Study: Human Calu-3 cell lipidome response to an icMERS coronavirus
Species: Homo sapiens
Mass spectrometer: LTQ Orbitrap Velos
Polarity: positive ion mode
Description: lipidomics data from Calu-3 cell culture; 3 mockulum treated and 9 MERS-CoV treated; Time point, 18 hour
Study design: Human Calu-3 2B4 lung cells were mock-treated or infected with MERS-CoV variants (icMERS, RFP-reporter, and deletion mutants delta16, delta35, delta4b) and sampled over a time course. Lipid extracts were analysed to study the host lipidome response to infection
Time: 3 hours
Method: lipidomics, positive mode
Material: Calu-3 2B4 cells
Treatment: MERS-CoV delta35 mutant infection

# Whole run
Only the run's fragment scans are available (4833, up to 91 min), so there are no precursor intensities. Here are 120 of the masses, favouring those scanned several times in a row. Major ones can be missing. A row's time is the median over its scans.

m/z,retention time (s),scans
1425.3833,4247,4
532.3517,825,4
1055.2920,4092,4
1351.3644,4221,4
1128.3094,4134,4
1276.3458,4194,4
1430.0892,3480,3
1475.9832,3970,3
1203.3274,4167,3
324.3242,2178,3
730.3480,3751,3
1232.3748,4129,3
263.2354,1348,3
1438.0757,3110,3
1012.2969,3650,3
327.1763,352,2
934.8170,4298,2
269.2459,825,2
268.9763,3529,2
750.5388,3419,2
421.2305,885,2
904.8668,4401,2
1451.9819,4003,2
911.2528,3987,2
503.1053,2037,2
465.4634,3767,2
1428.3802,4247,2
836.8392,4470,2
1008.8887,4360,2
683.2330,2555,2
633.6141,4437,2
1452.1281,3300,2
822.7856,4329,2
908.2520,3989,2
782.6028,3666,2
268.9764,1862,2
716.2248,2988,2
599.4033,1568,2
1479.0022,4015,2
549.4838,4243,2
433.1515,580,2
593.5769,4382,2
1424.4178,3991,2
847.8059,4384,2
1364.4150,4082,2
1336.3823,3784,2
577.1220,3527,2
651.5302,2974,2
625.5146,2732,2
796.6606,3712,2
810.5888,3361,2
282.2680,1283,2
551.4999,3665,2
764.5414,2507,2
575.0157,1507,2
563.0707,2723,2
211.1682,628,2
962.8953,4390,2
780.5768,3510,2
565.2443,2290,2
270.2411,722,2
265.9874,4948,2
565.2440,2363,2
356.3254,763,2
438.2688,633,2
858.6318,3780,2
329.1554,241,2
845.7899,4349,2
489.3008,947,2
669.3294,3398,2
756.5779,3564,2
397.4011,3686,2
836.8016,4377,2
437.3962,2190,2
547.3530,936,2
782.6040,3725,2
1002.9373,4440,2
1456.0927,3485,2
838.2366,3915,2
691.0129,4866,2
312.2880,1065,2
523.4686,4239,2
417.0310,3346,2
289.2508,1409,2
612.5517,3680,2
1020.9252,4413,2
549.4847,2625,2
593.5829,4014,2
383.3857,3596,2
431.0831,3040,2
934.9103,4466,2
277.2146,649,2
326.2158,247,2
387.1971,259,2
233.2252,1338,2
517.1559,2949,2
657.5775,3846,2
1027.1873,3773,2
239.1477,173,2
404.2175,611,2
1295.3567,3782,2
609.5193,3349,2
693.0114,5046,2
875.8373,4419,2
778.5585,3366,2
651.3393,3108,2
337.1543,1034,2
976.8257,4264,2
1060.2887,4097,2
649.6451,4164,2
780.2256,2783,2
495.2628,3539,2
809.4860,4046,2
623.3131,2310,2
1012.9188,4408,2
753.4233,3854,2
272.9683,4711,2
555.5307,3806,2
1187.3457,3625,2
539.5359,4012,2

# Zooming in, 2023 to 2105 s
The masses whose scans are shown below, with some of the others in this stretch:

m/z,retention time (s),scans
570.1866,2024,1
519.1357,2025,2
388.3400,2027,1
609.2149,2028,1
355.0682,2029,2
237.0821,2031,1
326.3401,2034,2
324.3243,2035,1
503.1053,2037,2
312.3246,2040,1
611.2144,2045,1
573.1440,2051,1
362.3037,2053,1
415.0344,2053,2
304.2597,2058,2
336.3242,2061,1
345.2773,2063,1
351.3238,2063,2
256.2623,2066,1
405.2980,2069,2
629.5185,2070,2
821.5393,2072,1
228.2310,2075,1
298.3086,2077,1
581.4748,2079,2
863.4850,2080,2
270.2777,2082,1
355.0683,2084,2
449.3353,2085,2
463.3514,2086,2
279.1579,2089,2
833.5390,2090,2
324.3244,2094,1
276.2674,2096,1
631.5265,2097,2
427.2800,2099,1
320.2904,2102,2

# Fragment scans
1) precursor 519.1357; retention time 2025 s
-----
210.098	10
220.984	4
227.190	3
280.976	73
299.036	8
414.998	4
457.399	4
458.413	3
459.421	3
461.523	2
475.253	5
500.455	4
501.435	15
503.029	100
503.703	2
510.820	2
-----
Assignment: Likely siloxane background ion. This scan alone may not settle the call.

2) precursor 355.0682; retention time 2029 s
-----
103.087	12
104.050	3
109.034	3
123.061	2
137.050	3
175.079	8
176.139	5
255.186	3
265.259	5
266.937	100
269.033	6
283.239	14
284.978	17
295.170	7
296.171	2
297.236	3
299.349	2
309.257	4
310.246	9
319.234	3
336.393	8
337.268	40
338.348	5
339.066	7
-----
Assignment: Likely siloxane background ion. This scan alone may not settle the call.

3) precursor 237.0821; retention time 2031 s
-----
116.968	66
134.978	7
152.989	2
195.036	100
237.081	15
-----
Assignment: Likely inorganic or metal-containing ion.

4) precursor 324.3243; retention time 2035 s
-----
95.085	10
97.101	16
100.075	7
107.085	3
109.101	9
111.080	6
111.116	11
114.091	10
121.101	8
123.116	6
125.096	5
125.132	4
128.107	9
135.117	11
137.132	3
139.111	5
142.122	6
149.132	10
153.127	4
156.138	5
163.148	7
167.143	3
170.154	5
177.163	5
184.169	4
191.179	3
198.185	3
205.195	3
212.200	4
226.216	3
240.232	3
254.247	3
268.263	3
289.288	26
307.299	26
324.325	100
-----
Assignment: Likely formula C21H41NO ([M+H]+, ion C21H42NO+). Likely class: Fatty Acyls.
Peaks: 95.085 C7H11+ | 97.101 C7H13+ | 100.075 C5H10NO+ | 107.085 C8H11+ | 109.101 C8H13+ | 111.080 C7H11O+ | 111.116 C8H15+ | 114.091 C6H12NO+ | 121.101 C9H13+ | 123.116 C9H15+ | 125.096 C8H13O+ (C13H29N lost) | 125.132 C9H17+ (C12H25NO lost) | 128.107 C7H14NO+ (C14H28 lost) | 135.117 C10H15+ | 137.132 C10H17+ (C11H25NO lost) | 139.111 C9H15O+ (C12H27N lost) | 142.122 C8H16NO+ (C13H26 lost) | 149.132 C11H17+ | 153.127 C10H17O+ (C11H25N lost) | 156.138 C9H18NO+ (C12H24 lost) | 163.148 C12H19+ | 167.143 C11H19O+ (C10H23N lost) | 170.154 C10H20NO+ (C11H22 lost) | 177.163 C13H21+ | 184.169 C11H22NO+ (C10H20 lost) | 198.185 C12H24NO+ (C9H18 lost) | 212.200 C13H26NO+ (C8H16 lost) | 226.216 C14H28NO+ (C7H14 lost) | 240.232 C15H30NO+ (C6H12 lost) | 254.247 C16H32NO+ (C5H10 lost) | 268.263 C17H34NO+ (C4H8 lost) | 289.288 C21H37+ (H2O + NH3 lost) | 307.299 C21H39O+ (NH3 lost) | 324.325 C21H42NO+ precursor

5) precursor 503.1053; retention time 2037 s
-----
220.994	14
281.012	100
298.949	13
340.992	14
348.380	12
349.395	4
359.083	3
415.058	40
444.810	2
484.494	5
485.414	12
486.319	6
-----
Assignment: Likely siloxane background ion. This scan alone may not settle the call.

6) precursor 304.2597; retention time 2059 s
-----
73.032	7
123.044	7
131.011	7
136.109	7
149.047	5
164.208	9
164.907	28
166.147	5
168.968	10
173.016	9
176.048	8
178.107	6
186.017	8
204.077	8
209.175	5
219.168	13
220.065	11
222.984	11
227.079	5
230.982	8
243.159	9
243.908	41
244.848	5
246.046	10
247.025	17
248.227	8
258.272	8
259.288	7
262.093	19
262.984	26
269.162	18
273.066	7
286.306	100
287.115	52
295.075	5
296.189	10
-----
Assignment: Ion formula probably C18H35NNaO+. This ion alone may not settle the call. Much of the strong signal is not assigned to this ion.

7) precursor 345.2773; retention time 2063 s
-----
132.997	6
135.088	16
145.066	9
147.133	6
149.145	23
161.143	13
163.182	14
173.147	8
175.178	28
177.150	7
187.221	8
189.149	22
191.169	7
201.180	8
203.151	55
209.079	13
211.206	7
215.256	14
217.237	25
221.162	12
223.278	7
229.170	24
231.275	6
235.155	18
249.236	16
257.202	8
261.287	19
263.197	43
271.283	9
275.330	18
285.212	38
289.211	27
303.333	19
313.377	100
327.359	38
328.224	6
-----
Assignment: Ion formula probably C23H37O2+. This scan alone may not settle the call. Much of the strong signal is not assigned to this ion.

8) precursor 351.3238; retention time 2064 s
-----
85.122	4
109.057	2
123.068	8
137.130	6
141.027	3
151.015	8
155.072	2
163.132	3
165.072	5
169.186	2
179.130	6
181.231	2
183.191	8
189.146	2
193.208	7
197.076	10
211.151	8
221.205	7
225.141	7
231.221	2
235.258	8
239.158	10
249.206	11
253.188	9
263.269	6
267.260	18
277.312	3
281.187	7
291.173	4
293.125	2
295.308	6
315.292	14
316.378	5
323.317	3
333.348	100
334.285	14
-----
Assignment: Ion formula C23H43O2+; adduct and structure open. This scan alone may not settle the call. Much of the strong signal is not assigned to this ion.

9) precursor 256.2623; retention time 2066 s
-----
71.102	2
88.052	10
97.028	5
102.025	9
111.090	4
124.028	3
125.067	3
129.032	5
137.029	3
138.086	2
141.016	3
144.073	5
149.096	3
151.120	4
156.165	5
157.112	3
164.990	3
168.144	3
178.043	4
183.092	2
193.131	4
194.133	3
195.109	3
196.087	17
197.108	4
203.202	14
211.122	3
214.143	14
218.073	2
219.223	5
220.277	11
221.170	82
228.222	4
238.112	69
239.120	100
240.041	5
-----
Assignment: Ion formula probably C16H34NO+. This scan alone may not settle the call. Much of the strong signal is not assigned to this ion.

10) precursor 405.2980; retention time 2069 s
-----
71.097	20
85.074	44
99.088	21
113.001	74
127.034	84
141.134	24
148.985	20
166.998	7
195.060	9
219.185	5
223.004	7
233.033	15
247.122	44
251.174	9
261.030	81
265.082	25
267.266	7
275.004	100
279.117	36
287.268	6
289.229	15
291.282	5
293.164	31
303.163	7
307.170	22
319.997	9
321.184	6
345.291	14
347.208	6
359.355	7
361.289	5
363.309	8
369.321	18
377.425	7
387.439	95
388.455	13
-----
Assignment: Ion formula probably C25H41O4+. This scan alone may not settle the call. Much of the strong signal is not assigned to this ion.

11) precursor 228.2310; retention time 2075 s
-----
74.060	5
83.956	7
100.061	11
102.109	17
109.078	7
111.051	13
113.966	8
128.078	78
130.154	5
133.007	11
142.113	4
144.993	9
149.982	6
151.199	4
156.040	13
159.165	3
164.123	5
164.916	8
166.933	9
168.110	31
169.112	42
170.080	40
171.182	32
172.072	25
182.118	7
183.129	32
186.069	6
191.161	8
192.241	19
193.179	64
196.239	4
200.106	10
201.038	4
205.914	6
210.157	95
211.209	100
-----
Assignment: Ion formula probably C14H30NO+. Much of the strong signal is not assigned to this ion.

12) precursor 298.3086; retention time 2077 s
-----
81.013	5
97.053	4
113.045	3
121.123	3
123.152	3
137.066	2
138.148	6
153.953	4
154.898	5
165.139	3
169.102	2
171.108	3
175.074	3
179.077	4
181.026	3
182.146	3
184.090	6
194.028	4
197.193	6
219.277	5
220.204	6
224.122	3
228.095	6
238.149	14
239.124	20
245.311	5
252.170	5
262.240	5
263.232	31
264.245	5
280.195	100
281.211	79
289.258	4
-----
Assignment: Ion formula probably C19H40NO+.

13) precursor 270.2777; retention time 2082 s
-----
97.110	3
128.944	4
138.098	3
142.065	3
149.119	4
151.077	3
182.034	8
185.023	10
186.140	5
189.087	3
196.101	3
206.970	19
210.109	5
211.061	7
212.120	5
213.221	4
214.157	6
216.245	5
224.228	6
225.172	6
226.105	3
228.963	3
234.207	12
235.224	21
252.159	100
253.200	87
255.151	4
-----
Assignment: Ion formula probably C17H36NO+. This scan alone may not settle the call. Much of the strong signal is not assigned to this ion.

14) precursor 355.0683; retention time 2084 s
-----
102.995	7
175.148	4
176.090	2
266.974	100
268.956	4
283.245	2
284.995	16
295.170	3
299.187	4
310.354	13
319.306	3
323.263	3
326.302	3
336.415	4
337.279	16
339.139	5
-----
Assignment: Likely siloxane background ion. This scan alone may not settle the call.

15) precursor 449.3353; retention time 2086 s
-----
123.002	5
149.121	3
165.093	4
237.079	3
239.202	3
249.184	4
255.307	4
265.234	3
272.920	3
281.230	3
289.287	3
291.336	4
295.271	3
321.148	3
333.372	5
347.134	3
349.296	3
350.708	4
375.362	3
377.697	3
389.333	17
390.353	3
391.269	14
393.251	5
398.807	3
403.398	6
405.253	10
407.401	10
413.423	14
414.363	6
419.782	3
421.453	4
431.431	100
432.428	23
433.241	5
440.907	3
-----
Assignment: Ion formula probably C26H45N2O4+. This scan alone may not settle the call.

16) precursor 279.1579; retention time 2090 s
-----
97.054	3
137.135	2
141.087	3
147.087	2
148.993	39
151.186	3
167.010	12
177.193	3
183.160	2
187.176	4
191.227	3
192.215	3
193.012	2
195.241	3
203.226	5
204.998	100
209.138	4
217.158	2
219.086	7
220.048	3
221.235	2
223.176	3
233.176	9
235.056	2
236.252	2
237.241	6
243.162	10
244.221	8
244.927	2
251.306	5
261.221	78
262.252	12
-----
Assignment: Ion formula C16H23O4+; adduct and structure open. This scan alone may not settle the call. Much of the strong signal is not assigned to this ion.

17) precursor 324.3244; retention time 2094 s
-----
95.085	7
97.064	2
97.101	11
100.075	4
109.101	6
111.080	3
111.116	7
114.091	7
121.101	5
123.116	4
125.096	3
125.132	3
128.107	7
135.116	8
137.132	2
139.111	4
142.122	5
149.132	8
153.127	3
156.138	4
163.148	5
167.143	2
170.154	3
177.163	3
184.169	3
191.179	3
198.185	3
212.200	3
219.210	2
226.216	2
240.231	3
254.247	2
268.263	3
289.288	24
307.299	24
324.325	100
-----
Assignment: Likely formula C21H41NO ([M+H]+, ion C21H42NO+). Likely class: Fatty Acyls.
Peaks: 95.085 C7H11+ | 97.064 C6H9O+ | 97.101 C7H13+ | 100.075 C5H10NO+ | 109.101 C8H13+ | 111.080 C7H11O+ | 111.116 C8H15+ | 114.091 C6H12NO+ | 121.101 C9H13+ | 123.116 C9H15+ | 125.096 C8H13O+ (C13H29N lost) | 125.132 C9H17+ (C12H25NO lost) | 128.107 C7H14NO+ (C14H28 lost) | 135.116 C10H15+ | 137.132 C10H17+ (C11H25NO lost) | 139.111 C9H15O+ (C12H27N lost) | 142.122 C8H16NO+ (C13H26 lost) | 149.132 C11H17+ | 153.127 C10H17O+ (C11H25N lost) | 156.138 C9H18NO+ (C12H24 lost) | 163.148 C12H19+ | 167.143 C11H19O+ (C10H23N lost) | 170.154 C10H20NO+ (C11H22 lost) | 177.163 C13H21+ | 184.169 C11H22NO+ (C10H20 lost) | 198.185 C12H24NO+ (C9H18 lost) | 212.200 C13H26NO+ (C8H16 lost) | 226.216 C14H28NO+ (C7H14 lost) | 240.231 C15H30NO+ (C6H12 lost) | 254.247 C16H32NO+ (C5H10 lost) | 268.263 C17H34NO+ (C4H8 lost) | 289.288 C21H37+ (H2O + NH3 lost) | 307.299 C21H39O+ (NH3 lost) | 324.325 C21H42NO+ precursor

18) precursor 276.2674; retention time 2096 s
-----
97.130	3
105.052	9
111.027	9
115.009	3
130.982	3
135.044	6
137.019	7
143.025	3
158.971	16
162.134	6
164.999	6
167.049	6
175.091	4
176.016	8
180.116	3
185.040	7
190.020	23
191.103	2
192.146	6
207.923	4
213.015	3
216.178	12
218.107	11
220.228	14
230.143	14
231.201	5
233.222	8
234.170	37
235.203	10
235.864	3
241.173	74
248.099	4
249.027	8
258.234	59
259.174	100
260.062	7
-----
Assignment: Ion formula probably C19H34N+. This scan alone may not settle the call. Much of the strong signal is not assigned to this ion.

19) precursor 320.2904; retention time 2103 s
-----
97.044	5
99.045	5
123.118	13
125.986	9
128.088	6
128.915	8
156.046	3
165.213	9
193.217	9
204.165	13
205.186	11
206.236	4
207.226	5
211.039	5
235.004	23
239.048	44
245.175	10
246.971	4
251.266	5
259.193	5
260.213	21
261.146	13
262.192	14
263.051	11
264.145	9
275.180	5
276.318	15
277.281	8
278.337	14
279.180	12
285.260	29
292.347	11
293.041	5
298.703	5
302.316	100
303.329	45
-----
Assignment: Ion formula probably C19H39NNaO+. This ion alone may not settle the call. Much of the strong signal is not assigned to this ion.

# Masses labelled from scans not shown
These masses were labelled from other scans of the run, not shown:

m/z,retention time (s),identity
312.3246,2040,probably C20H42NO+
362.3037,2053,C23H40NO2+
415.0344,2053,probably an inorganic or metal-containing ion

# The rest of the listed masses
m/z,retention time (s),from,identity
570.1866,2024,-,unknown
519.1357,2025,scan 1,probably a siloxane background ion
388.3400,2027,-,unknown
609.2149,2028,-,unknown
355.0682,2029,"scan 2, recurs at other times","probably a siloxane background ion (perhaps background, or a peak's tail)"
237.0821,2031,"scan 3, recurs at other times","probably an inorganic or metal-containing ion (perhaps background, or a peak's tail)"
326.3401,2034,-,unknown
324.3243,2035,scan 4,probably C21H41NO [M+H]+
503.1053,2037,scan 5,probably a siloxane background ion
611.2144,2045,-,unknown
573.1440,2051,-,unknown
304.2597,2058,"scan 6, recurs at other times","tentatively C18H35NNaO+ (the spectrum may be mixed) (perhaps background, or a peak's tail)"
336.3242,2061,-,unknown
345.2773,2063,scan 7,tentatively C23H37O2+ (the spectrum may be mixed)
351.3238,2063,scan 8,probably C23H43O2+ (the spectrum may be mixed)
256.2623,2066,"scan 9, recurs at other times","tentatively C16H34NO+ (the spectrum may be mixed) (perhaps background, or a peak's tail)"
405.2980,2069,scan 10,tentatively C25H41O4+ (the spectrum may be mixed)
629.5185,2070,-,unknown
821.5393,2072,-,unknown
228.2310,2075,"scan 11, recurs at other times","tentatively C14H30NO+ (the spectrum may be mixed) (perhaps background, or a peak's tail)"
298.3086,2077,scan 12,tentatively C19H40NO+
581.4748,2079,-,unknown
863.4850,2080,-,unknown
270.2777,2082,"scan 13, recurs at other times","tentatively C17H36NO+ (the spectrum may be mixed) (perhaps background, or a peak's tail)"
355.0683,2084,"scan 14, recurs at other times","probably a siloxane background ion (perhaps background, or a peak's tail)"
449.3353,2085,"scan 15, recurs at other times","tentatively C26H45N2O4+ (perhaps background, or a peak's tail)"
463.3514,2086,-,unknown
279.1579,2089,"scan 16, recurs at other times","probably C16H23O4+ (the spectrum may be mixed) (perhaps background, or a peak's tail)"
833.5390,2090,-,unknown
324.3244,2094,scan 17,probably C21H41NO [M+H]+
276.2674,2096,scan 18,tentatively C19H34N+ (the spectrum may be mixed)
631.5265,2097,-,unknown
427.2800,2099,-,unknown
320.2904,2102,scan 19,tentatively C19H39NNaO+ (the spectrum may be mixed)